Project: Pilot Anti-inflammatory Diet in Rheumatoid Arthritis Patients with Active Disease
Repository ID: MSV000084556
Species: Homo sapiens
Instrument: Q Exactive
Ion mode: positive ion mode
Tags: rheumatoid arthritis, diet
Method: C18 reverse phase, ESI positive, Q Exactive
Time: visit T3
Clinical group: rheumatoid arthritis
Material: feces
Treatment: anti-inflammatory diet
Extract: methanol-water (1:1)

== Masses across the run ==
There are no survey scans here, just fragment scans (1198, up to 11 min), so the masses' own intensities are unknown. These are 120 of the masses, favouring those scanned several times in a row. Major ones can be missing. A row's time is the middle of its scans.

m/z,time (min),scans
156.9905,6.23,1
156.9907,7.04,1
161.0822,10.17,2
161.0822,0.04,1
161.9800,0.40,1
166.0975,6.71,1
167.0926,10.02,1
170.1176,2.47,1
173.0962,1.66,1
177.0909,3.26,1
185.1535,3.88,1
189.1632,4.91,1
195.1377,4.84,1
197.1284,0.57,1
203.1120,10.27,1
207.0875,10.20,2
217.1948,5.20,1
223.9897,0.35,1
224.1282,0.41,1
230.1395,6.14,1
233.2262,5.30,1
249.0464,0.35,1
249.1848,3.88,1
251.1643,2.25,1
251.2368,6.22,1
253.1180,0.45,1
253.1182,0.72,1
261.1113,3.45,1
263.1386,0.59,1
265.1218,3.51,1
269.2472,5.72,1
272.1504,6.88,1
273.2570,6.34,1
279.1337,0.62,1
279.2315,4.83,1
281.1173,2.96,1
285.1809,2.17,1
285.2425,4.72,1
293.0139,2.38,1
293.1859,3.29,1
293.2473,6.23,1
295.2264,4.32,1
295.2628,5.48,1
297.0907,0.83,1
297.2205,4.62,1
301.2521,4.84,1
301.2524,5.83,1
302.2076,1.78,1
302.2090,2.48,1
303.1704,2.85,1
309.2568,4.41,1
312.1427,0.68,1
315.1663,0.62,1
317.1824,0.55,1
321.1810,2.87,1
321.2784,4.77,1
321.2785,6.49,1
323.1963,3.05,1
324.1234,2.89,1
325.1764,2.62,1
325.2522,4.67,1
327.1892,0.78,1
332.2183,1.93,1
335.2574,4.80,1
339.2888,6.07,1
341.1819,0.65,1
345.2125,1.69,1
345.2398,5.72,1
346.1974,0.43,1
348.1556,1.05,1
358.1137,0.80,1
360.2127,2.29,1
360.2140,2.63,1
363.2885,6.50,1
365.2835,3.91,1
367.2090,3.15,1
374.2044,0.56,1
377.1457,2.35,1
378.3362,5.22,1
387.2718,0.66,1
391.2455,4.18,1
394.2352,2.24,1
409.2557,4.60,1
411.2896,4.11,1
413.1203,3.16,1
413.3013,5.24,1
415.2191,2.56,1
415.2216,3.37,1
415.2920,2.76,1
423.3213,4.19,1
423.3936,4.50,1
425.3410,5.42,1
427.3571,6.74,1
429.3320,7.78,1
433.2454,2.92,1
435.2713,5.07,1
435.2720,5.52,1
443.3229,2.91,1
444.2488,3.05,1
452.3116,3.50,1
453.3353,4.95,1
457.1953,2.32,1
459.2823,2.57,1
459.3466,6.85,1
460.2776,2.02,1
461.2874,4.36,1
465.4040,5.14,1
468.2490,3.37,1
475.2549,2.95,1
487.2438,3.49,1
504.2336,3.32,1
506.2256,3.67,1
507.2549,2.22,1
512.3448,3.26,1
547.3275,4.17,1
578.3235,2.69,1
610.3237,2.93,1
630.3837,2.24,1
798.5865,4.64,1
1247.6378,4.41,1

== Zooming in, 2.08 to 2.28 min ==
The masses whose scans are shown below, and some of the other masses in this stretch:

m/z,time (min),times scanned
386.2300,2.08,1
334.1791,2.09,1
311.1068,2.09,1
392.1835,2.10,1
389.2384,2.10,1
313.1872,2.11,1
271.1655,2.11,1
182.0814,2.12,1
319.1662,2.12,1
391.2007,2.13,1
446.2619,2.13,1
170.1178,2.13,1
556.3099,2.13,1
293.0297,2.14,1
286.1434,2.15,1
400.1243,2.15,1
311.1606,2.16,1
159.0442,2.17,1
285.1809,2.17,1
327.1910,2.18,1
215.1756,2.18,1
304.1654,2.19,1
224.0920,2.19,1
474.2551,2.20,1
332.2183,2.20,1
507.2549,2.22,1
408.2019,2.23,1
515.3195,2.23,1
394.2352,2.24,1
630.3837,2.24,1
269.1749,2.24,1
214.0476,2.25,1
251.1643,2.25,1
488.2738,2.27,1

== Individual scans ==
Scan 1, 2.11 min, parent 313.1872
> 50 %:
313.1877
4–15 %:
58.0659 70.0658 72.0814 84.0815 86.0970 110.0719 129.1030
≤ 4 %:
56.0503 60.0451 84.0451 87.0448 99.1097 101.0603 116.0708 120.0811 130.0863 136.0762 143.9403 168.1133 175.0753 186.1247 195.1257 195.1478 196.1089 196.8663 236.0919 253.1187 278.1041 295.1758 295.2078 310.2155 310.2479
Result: Tentative composition C14H25N4O4+.
Peak formulas, by exact mass:
  m/z 313.1877 C14H25N4O4+ (precursor)
  m/z 295.1758 C14H23N4O3+ (H2O lost)
  m/z 253.1187 C12H17N2O4+ (C2H8N2 lost)
  m/z 196.1089 C9H14N3O2+ (C5H11NO2 lost)
  m/z 195.1257 C11H17NO2+•
  m/z 186.1247 C8H16N3O2+ (C6H9NO2 lost)
  m/z 175.0753 C11H11O2+
  m/z 168.1133 C8H14N3O+ (C6H11NO3 lost)
  m/z 136.0762 C8H10NO+ (C6H15N3O3 lost)
  m/z 130.0863 C6H12NO2+ (C8H13N3O2 lost)
  m/z 129.1030 C6H13N2O+ (C8H12N2O3 lost)
  m/z 120.0811 C8H10N+ (C6H15N3O4 lost)
  m/z 116.0708 C5H10NO2+ (C9H15N3O2 lost)
  m/z 110.0719 C5H8N3+
  m/z 101.0603 C5H9O2+
  m/z 87.0448 C4H7O2+
  m/z 86.0970 C5H12N+
  m/z 84.0815 C5H10N+
  m/z 84.0451 C4H6NO+
  m/z 72.0814 C4H10N+
  m/z 70.0658 C4H8N+
  m/z 60.0451 C2H6NO+
  m/z 58.0659 C3H8N+
  m/z 56.0503 C3H6N+

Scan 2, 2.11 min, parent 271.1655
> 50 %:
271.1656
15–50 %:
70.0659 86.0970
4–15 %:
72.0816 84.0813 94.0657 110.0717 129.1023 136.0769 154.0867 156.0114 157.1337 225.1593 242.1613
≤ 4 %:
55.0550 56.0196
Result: Tentative composition C13H23N2O4+.
Peak formulas, by exact mass:
  m/z 271.1656 C13H23N2O4+ (precursor)
  m/z 225.1593 C12H21N2O2+ (CH2O2 lost)
  m/z 157.1337 C8H17N2O+ (C5H6O3 lost)
  m/z 154.0867 C8H12NO2+ (C5H11NO2 lost)
  m/z 136.0769 C8H10NO+ (C5H13NO3 lost)
  m/z 129.1023 C6H13N2O+ (C7H10O3 lost)
  m/z 94.0657 C6H8N+ (C7H15NO4 lost)
  m/z 86.0970 C5H12N+ (C8H11NO4 lost)
  m/z 84.0813 C5H10N+ (C8H13NO4 lost)
  m/z 72.0816 C4H10N+ (C9H13NO4 lost)
  m/z 70.0659 C4H8N+
  m/z 55.0550 C4H7+

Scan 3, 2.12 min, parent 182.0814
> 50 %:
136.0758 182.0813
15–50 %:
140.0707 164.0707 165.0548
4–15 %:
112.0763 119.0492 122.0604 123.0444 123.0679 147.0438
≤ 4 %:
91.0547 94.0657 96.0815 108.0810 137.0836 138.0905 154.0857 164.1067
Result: Ion C9H12NO3+, likely [M+H]+ of C9H11NO3; structure open.
Peak formulas, by exact mass:
  m/z 182.0813 C9H12NO3+ (precursor)
  m/z 165.0548 C9H9O3+ (NH3 lost)
  m/z 164.0707 C9H10NO2+ (H2O lost)
  m/z 147.0438 C9H7O2+ (H2O + NH3 lost)
  m/z 140.0707 C7H10NO2+ (C2H2O lost)
  m/z 136.0758 C8H10NO+ (CH2O2 lost)
  m/z 123.0679 C7H9NO+•
  m/z 123.0444 C7H7O2+ (C2H5NO lost)
  m/z 122.0604 C7H8NO+ (C2H4O2 lost)
  m/z 119.0492 C8H7O+ (CH5NO2 lost)
  m/z 112.0763 C6H10NO+ (C3H2O2 lost)
  m/z 108.0810 C7H10N+ (C2H2O3 lost)
  m/z 94.0657 C6H8N+ (C3H4O3 lost)
  m/z 91.0547 C7H7+ (C2H5NO3 lost)

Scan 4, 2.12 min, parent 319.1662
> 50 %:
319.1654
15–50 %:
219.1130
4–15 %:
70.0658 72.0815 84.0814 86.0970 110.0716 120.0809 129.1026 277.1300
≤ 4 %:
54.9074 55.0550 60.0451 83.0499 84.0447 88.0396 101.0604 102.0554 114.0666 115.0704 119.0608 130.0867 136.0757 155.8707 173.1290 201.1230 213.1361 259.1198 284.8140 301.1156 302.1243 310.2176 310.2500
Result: Tentative composition C17H23N2O4+.
Peak formulas, by exact mass:
  m/z 319.1654 C17H23N2O4+ (precursor)
  m/z 277.1300 C15H19NO4+•
  m/z 219.1130 C12H15N2O2+ (C5H8O2 lost)
  m/z 201.1230 C9H17N2O3+ (C8H6O lost)
  m/z 173.1290 C8H17N2O2+ (C9H6O2 lost)
  m/z 136.0757 C8H10NO+ (C9H13NO3 lost)
  m/z 130.0867 C6H12NO2+ (C11H11NO2 lost)
  m/z 129.1026 C6H13N2O+ (C11H10O3 lost)
  m/z 120.0809 C8H10N+ (C9H13NO4 lost)
  m/z 119.0608 C7H7N2+
  m/z 102.0554 C4H8NO2+
  m/z 101.0604 C5H9O2+
  m/z 88.0396 C3H6NO2+
  m/z 86.0970 C5H12N+
  m/z 84.0814 C5H10N+
  m/z 84.0447 C4H6NO+
  m/z 83.0499 C5H7O+
  m/z 72.0815 C4H10N+
  m/z 70.0658 C4H8N+
  m/z 60.0451 C2H6NO+
  m/z 55.0550 C4H7+

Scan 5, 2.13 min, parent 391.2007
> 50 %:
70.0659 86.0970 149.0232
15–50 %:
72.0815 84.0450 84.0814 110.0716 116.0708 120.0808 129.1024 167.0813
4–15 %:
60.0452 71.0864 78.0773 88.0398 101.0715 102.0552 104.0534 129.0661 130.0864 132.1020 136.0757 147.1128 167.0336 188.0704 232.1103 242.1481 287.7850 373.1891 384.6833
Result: Tentative formulas, best first: C24H27N2O3+, score 0.53. Top candidate: [M+H]+ of C24H26N2O3. Assuming C24H27N2O3+: assigned product ions: 188.0704 C11H10NO2+, 167.0813 C8H11N2O2+, 149.0232 C8H5O3+, 147.1128 C6H15N2O2+, 136.0757 C8H10NO+, 132.1020 C6H14NO2+, 130.0864 C6H12NO2+, 129.1024 C6H13N2O+, 129.0661 C5H9N2O2+, 120.0808 C8H10N+, 116.0708 C5H10NO2+, 102.0552 C4H8NO2+, 101.0715 C4H9N2O+, 88.0398 C3H6NO2+, 86.0970 C5H12N+, 84.0814 C5H10N+, 84.0450 C4H6NO+, 72.0815 C4H10N+, 71.0864 C5H11+, 70.0659 C4H8N+, 60.0452 C2H6NO+. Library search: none.

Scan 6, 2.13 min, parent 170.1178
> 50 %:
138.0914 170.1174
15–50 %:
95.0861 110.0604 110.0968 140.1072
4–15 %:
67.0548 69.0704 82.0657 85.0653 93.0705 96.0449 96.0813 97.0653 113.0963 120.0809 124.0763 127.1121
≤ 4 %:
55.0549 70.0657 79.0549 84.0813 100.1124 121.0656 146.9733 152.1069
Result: Ion formula C9H16NO2+; adduct and structure open.
Peak formulas, by exact mass:
  m/z 170.1174 C9H16NO2+ (precursor)
  m/z 140.1072 C8H14NO+ (CH2O lost)
  m/z 138.0914 C8H12NO+ (CH4O lost)
  m/z 127.1121 C8H15O+ (HNCO lost)
  m/z 124.0763 C7H10NO+ (C2H6O lost)
  m/z 120.0809 C8H10N+
  m/z 113.0963 C7H13O+ (C2H3NO lost)
  m/z 110.0968 C7H12N+ (C2H4O2 lost)
  m/z 110.0604 C6H8NO+ (C3H8O lost)
  m/z 97.0653 C6H9O+ (C3H7NO lost)
  m/z 96.0813 C6H10N+ (C3H6O2 lost)
  m/z 96.0449 C5H6NO+ (C4H10O lost)
  m/z 95.0861 C7H11+ (C2H5NO2 lost)
  m/z 93.0705 C7H9+ (C2H7NO2 lost)
  m/z 85.0653 C5H9O+ (C4H7NO lost)
  m/z 82.0657 C5H8N+ (C4H8O2 lost)
  m/z 69.0704 C5H9+ (C4H7NO2 lost)
  m/z 67.0548 C5H7+ (C4H9NO2 lost)

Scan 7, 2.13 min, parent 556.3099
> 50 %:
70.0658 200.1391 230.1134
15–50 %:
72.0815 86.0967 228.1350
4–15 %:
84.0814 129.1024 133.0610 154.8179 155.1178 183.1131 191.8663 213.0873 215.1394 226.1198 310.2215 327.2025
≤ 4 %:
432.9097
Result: Ion C24H42N7O8+, likely [M+H]+ of C24H41N7O8; structure open.
Ranked candidates for C24H41N7O8 [M+H]+:
  CCC(C)C(NC(=O)C(N)CC(N)=O)C(=O)NC(C(=O)N1CCCC1C(=O)NC(CC(N)=O)C(=O)O)C(C)C (in silico) (0.12)
  CC(C)CC(NC(=O)C(N)CC(N)=O)C(=O)NC(C(=O)N1CCCC1C(=O)NC(CC(N)=O)C(=O)O)C(C)C (in silico) (0.03)
  none of these (0.85)
Peak formulas, by exact mass:
  m/z 230.1134 C9H16N3O4+
  m/z 228.1350 C10H18N3O3+
  m/z 226.1198 C10H16N3O3+
  m/z 215.1394 C10H19N2O3+
  m/z 213.0873 C9H13N2O4+
  m/z 200.1391 C9H18N3O2+
  m/z 183.1131 C9H15N2O2+
  m/z 155.1178 C8H15N2O+
  m/z 133.0610 C4H9N2O3+
  m/z 129.1024 C6H13N2O+
  m/z 86.0967 C5H12N+
  m/z 84.0814 C5H10N+
  m/z 72.0815 C4H10N+
  m/z 70.0658 C4H8N+

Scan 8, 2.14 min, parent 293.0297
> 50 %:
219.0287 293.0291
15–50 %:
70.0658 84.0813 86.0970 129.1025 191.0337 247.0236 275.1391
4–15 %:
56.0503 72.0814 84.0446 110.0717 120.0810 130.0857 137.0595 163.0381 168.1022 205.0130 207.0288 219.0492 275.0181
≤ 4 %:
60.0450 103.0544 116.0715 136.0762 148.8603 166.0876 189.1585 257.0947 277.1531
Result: Neutral losses: CH2O2 to 247.0236, C2H2O3 to 219.0287. By mass alone: 86.0970 C5H12N+, 84.0813 C5H10N+, 84.0446 C4H6NO+, 72.0814 C4H10N+, 70.0658 C4H8N+, 56.0503 C3H6N+. Tentative formulas, best first: C7H15KN2O6P+, score 0.25. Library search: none.

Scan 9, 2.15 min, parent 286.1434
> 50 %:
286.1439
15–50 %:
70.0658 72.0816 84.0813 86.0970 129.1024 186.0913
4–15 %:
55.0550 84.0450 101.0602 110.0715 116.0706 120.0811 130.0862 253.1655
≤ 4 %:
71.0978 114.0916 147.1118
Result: Tentative composition C17H20NO3+.
Peak formulas, by exact mass:
  m/z 286.1439 C17H20NO3+ (precursor)
  m/z 186.0913 C12H12NO+ (C5H8O2 lost)
  m/z 130.0862 C6H12NO2+ (C11H8O lost)
  m/z 120.0811 C8H10N+ (C9H10O3 lost)
  m/z 116.0706 C5H10NO2+ (C12H10O lost)
  m/z 114.0916 C6H12NO+ (C11H8O2 lost)
  m/z 101.0602 C5H9O2+ (C12H11NO lost)
  m/z 86.0970 C5H12N+
  m/z 84.0813 C5H10N+
  m/z 84.0450 C4H6NO+
  m/z 72.0816 C4H10N+
  m/z 70.0658 C4H8N+
  m/z 55.0550 C4H7+

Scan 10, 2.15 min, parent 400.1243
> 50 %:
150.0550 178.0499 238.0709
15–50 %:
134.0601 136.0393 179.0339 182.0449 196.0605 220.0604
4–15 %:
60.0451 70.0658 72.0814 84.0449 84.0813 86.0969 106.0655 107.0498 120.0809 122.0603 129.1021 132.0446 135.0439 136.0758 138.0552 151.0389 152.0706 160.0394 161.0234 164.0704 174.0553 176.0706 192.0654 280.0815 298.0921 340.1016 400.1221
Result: Ion formula C17H22NO10+; adduct and structure open.
Peak formulas, by exact mass:
  m/z 400.1221 C17H22NO10+ (precursor)
  m/z 340.1016 C15H18NO8+ (C2H4O2 lost)
  m/z 298.0921 C13H16NO7+ (C4H6O3 lost)
  m/z 280.0815 C13H14NO6+ (C4H8O4 lost)
  m/z 238.0709 C11H12NO5+ (C6H10O5 lost)
  m/z 220.0604 C11H10NO4+ (C6H12O6 lost)
  m/z 196.0605 C9H10NO4+
  m/z 192.0654 C10H10NO3+
  m/z 182.0449 C8H8NO4+
  m/z 179.0339 C9H7O4+
  m/z 178.0499 C9H8NO3+
  m/z 176.0706 C10H10NO2+
  m/z 174.0553 C10H8NO2+
  m/z 164.0704 C9H10NO2+
  m/z 161.0234 C9H5O3+
  m/z 160.0394 C9H6NO2+
  m/z 152.0706 C8H10NO2+
  m/z 151.0389 C8H7O3+
  m/z 150.0550 C8H8NO2+
  m/z 138.0552 C7H8NO2+
  m/z 136.0758 C8H10NO+
  m/z 136.0393 C7H6NO2+
  m/z 135.0439 C8H7O2+
  m/z 134.0601 C8H8NO+
  m/z 132.0446 C8H6NO+
  m/z 122.0603 C7H8NO+
  m/z 120.0809 C8H10N+
  m/z 107.0498 C7H7O+
  m/z 106.0655 C7H8N+
  m/z 86.0969 C5H12N+
  m/z 84.0813 C5H10N+
  m/z 84.0449 C4H6NO+
  m/z 72.0814 C4H10N+
  m/z 70.0658 C4H8N+
  m/z 60.0451 C2H6NO+

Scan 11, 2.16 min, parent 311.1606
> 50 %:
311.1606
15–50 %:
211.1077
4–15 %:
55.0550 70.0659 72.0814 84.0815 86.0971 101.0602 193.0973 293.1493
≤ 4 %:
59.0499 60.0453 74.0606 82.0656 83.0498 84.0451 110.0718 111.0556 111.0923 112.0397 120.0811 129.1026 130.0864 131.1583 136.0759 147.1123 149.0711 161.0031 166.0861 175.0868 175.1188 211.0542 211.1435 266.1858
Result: Tentative composition C15H23N2O5+. This spectrum alone may not be enough to confirm it.
Peak formulas, by exact mass:
  m/z 311.1606 C15H23N2O5+ (precursor)
  m/z 293.1493 C15H21N2O4+ (H2O lost)
  m/z 211.1435 C11H19N2O2+ (C4H4O3 lost)
  m/z 211.1077 C10H15N2O3+ (C5H8O2 lost)
  m/z 193.0973 C10H13N2O2+ (C5H10O3 lost)
  m/z 175.0868 C10H11N2O+ (C5H12O4 lost)
  m/z 166.0861 C9H12NO2+ (C6H11NO3 lost)
  m/z 149.0711 C8H9N2O+ (C7H14O4 lost)
  m/z 147.1123 C6H15N2O2+ (C9H8O3 lost)
  m/z 136.0759 C8H10NO+ (C7H13NO4 lost)
  m/z 129.1026 C6H13N2O+ (C9H10O4 lost)
  m/z 120.0811 C8H10N+ (C7H13NO5 lost)
  m/z 112.0397 C5H6NO2+ (C10H17NO3 lost)
  m/z 111.0923 C6H11N2+
  m/z 111.0556 C5H7N2O+
  m/z 101.0602 C5H9O2+
  m/z 86.0971 C5H12N+
  m/z 84.0815 C5H10N+
  m/z 84.0451 C4H6NO+
  m/z 83.0498 C5H7O+
  m/z 74.0606 C3H8NO+
  m/z 72.0814 C4H10N+
  m/z 70.0659 C4H8N+
  m/z 59.0499 C3H7O+
  m/z 55.0550 C4H7+

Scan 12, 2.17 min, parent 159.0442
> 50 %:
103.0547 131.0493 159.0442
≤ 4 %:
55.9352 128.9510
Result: Ion formula C10H7O2+; adduct and structure open.
Peak formulas, by exact mass:
  m/z 159.0442 C10H7O2+ (precursor)
  m/z 131.0493 C9H7O+ (CO lost)
  m/z 103.0547 C8H7+ (C2O2 lost)

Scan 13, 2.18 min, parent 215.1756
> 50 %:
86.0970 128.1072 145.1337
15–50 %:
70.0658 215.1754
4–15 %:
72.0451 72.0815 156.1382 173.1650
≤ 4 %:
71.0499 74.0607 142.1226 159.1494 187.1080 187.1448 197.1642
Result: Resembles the [M+H]+ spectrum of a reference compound (CCC(=O)NCCCCCNC(C)=O, m/z 201.1598); the precursor differs by +CH2. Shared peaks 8, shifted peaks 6. Likely C11H22N2O2, observed as [M+H]+. Likely change: one more CH2 (methylated form or homolog).
Peak formulas, by exact mass:
  m/z 215.1754 C11H23N2O2+ (precursor)
  m/z 197.1642 C11H21N2O+ (H2O lost)
  m/z 173.1650 C9H21N2O+ (C2H2O lost)
  m/z 159.1494 C8H19N2O+ (C3H4O lost)
  m/z 156.1382 C9H18NO+ (C2H5NO lost)
  m/z 145.1337 C7H17N2O+ (C4H6O lost)
  m/z 142.1226 C8H16NO+ (C3H7NO lost)
  m/z 128.1072 C7H14NO+ (C4H9NO lost)
  m/z 86.0970 C5H12N+ (C6H11NO2 lost)
  m/z 74.0607 C3H8NO+ (C8H15NO lost)
  m/z 72.0815 C4H10N+ (C7H13NO2 lost)
  m/z 72.0451 C3H6NO+ (C8H17NO lost)
  m/z 71.0499 C4H7O+ (C7H16N2O lost)
  m/z 70.0658 C4H8N+ (C7H15NO2 lost)

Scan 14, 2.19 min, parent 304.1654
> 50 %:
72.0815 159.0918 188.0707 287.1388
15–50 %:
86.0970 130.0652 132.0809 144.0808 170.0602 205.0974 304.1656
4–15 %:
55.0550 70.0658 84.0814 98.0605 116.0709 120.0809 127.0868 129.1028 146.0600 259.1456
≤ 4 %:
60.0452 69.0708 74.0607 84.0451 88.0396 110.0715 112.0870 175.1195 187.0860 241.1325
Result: Formula C16H21N3O3, ion [M+H]+. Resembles Val-trp (CC(C)C(N)C(=O)NC(Cc1c[nH]c2ccccc12)C(=O)O) but not peak for peak; possibly an isomer. Compound class: Organic acids and derivatives / Carboxylic acids and derivatives.
Peak formulas, by exact mass:
  m/z 304.1656 C16H22N3O3+ (precursor)
  m/z 287.1388 C16H19N2O3+ (NH3 lost)
  m/z 205.0974 C11H13N2O2+ (C5H9NO lost)
  m/z 188.0707 C11H10NO2+ (C5H12N2O lost)
  m/z 187.0860 C11H11N2O+ (C5H11NO2 lost)
  m/z 170.0602 C11H8NO+ (C5H14N2O2 lost)
  m/z 159.0918 C10H11N2+ (C6H11NO3 lost)
  m/z 146.0600 C9H8NO+ (C7H14N2O2 lost)
  m/z 144.0808 C10H10N+ (C6H12N2O3 lost)
  m/z 132.0809 C9H10N+ (C7H12N2O3 lost)
  m/z 130.0652 C9H8N+ (C7H14N2O3 lost)
  m/z 129.1028 C6H13N2O+ (C10H9NO2 lost)
  m/z 127.0868 C6H11N2O+ (C10H11NO2 lost)
  m/z 120.0809 C8H10N+ (C8H12N2O3 lost)
  m/z 116.0709 C5H10NO2+ (C11H12N2O lost)
  m/z 110.0715 C5H8N3+ (C11H14O3 lost)
  m/z 86.0970 C5H12N+
  m/z 84.0814 C5H10N+
  m/z 84.0451 C4H6NO+
  m/z 74.0607 C3H8NO+
  m/z 72.0815 C4H10N+
  m/z 70.0658 C4H8N+
  m/z 69.0708 C5H9+
  m/z 60.0452 C2H6NO+
  m/z 55.0550 C4H7+

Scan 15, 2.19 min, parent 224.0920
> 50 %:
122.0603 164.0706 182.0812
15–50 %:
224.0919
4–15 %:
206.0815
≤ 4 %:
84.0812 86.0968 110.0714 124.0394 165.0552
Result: Ion C11H14NO4+, likely [M+H]+ of C11H13NO4; structure open. Likely class: Phenylpropanoic acids.
Ranked candidates for C11H13NO4 [M+H]+:
  3-(3-acetamido-4-hydroxyphenyl)propanoic acid, CC(=O)Nc1cc(CCC(=O)O)ccc1O (0.26)
  none of these (0.74)
Peak formulas, by exact mass:
  m/z 224.0919 C11H14NO4+ (precursor)
  m/z 206.0815 C11H12NO3+ (H2O lost)
  m/z 182.0812 C9H12NO3+ (C2H2O lost)
  m/z 164.0706 C9H10NO2+ (C2H4O2 lost)
  m/z 122.0603 C7H8NO+ (C4H6O3 lost)

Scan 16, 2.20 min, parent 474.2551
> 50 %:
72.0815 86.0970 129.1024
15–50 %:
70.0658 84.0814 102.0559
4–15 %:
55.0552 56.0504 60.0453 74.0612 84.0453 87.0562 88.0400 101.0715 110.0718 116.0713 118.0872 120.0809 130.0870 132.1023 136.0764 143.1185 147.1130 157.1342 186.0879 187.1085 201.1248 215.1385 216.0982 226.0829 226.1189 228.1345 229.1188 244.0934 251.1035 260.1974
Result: Tentative composition C20H36N5O8+. This scan alone may not settle the call.
Peak formulas, by exact mass:
  m/z 260.1974 C12H26N3O3+
  m/z 251.1035 C12H15N2O4+
  m/z 244.0934 C9H14N3O5+
  m/z 229.1188 C10H17N2O4+
  m/z 228.1345 C10H18N3O3+
  m/z 226.1189 C10H16N3O3+
  m/z 226.0829 C9H12N3O4+
  m/z 216.0982 C8H14N3O4+
  m/z 215.1385 C10H19N2O3+
  m/z 187.1085 C8H15N2O3+
  m/z 186.0879 C7H12N3O3+
  m/z 157.1342 C8H17N2O+
  m/z 147.1130 C6H15N2O2+
  m/z 143.1185 C7H15N2O+
  m/z 136.0764 C8H10NO+
  m/z 132.1023 C6H14NO2+
  m/z 130.0870 C6H12NO2+
  m/z 129.1024 C6H13N2O+
  m/z 120.0809 C8H10N+
  m/z 118.0872 C5H12NO2+
  m/z 116.0713 C5H10NO2+
  m/z 110.0718 C5H8N3+
  m/z 102.0559 C4H8NO2+
  m/z 101.0715 C4H9N2O+
  m/z 88.0400 C3H6NO2+
  m/z 87.0562 C3H7N2O+
  m/z 86.0970 C5H12N+
  m/z 84.0814 C5H10N+
  m/z 84.0453 C4H6NO+
  m/z 72.0815 C4H10N+
  m/z 70.0658 C4H8N+
  m/z 60.0453 C2H6NO+
  m/z 56.0504 C3H6N+
  m/z 55.0552 C4H7+

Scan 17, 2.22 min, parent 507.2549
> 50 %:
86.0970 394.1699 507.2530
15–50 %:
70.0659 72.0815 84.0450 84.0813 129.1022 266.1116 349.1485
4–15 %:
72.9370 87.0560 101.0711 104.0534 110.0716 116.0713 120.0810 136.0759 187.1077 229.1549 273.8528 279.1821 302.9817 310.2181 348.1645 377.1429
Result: Ion C21H36N6NaO7+, likely [M+Na]+ of C21H36N6O7; structure open. Another ion of the same compound would help confirm this.
Peak formulas, by exact mass:
  m/z 507.2530 C21H36N6NaO7+ (precursor)
  m/z 394.1699 C15H25N5NaO6+ (C6H11NO lost)
  m/z 377.1429 C15H22N4NaO6+ (C6H14N2O lost)
  m/z 348.1645 C14H23N5NaO4+ (C7H13NO3 lost)
  m/z 266.1116 C10H17N3NaO4+
  m/z 229.1549 C11H21N2O3+
  m/z 187.1077 C8H15N2O3+
  m/z 136.0759 C8H10NO+
  m/z 129.1022 C6H13N2O+
  m/z 120.0810 C8H10N+
  m/z 116.0713 C5H10NO2+
  m/z 110.0716 C5H8N3+
  m/z 101.0711 C4H9N2O+
  m/z 87.0560 C3H7N2O+
  m/z 86.0970 C5H12N+
  m/z 84.0813 C5H10N+
  m/z 84.0450 C4H6NO+
  m/z 72.0815 C4H10N+
  m/z 70.0659 C4H8N+

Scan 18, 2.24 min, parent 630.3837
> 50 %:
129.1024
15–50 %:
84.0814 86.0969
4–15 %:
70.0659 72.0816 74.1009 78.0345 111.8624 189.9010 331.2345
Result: By mass alone: 129.1024 C6H13N2O+, 86.0969 C5H12N+, 84.0814 C5H10N+, 78.0345 C5H4N+, 72.0816 C4H10N+, 70.0659 C4H8N+. Formula: undetermined. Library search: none.

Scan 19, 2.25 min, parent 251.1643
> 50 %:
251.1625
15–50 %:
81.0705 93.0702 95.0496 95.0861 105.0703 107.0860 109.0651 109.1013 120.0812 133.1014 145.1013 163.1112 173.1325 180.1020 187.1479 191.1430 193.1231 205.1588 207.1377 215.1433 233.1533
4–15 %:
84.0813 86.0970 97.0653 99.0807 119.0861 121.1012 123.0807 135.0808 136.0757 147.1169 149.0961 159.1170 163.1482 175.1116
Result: Neutral losses: H2O to 233.1533, CH2O2 to 205.1588, C2H4O2 to 191.1430, CH2O2 + H2O to 187.1479. By mass alone: 173.1325 C13H17+, 163.1482 C12H19+, 159.1170 C12H15+, 147.1169 C11H15+, 145.1013 C11H13+, 135.0808 C9H11O+, 133.1014 C10H13+, 123.0807 C8H11O+, 121.1012 C9H13+, 119.0861 C9H11+, 109.1013 C8H13+, 109.0651 C7H9O+, 107.0860 C8H11+, 105.0703 C8H9+, 99.0807 C6H11O+, 97.0653 C6H9O+, 95.0861 C7H11+, 95.0496 C6H7O+, 93.0702 C7H9+, 86.0970 C5H12N+, 84.0813 C5H10N+, 81.0705 C6H9+. Formula: undetermined. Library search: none.

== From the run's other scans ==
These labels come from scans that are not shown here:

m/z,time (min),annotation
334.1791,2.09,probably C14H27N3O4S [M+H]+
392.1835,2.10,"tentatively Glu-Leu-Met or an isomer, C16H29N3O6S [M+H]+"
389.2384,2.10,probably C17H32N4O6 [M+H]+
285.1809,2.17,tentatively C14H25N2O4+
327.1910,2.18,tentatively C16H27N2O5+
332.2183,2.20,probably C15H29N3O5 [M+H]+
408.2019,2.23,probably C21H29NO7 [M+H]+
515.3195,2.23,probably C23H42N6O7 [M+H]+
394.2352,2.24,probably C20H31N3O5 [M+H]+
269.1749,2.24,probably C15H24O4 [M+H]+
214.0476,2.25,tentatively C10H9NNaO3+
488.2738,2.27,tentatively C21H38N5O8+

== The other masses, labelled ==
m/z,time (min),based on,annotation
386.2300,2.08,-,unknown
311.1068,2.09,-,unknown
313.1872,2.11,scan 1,tentatively C14H25N4O4+
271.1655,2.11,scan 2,tentatively C13H23N2O4+
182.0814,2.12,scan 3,probably C9H11NO3 [M+H]+
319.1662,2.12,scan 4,tentatively C17H23N2O4+
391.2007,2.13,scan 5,unknown
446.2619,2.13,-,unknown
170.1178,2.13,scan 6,C9H16NO2+
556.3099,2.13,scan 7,probably C24H41N7O8 [M+H]+
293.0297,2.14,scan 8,unknown
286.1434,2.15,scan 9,tentatively C17H20NO3+
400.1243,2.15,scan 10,C17H22NO10+
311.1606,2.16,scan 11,tentatively C15H23N2O5+
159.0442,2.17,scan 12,C10H7O2+
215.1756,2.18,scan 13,probably C11H22N2O2 [M+H]+
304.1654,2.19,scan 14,"tentatively Val-trp or an isomer, C16H21N3O3 [M+H]+"
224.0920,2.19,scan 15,probably C11H13NO4 [M+H]+
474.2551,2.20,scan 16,tentatively C20H36N5O8+
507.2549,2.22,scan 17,probably C21H36N6O7 [M+Na]+
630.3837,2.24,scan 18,unknown
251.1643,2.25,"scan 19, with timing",probably [M+H-H2O]+ of the molecule that gives 269.1749 (C15H24O4)

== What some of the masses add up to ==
- At 2.24 min, 2 masses probably come from one molecule, C15H24O4: 269.1749 [M+H]+ and 251.1643 [M+H-H2O]+.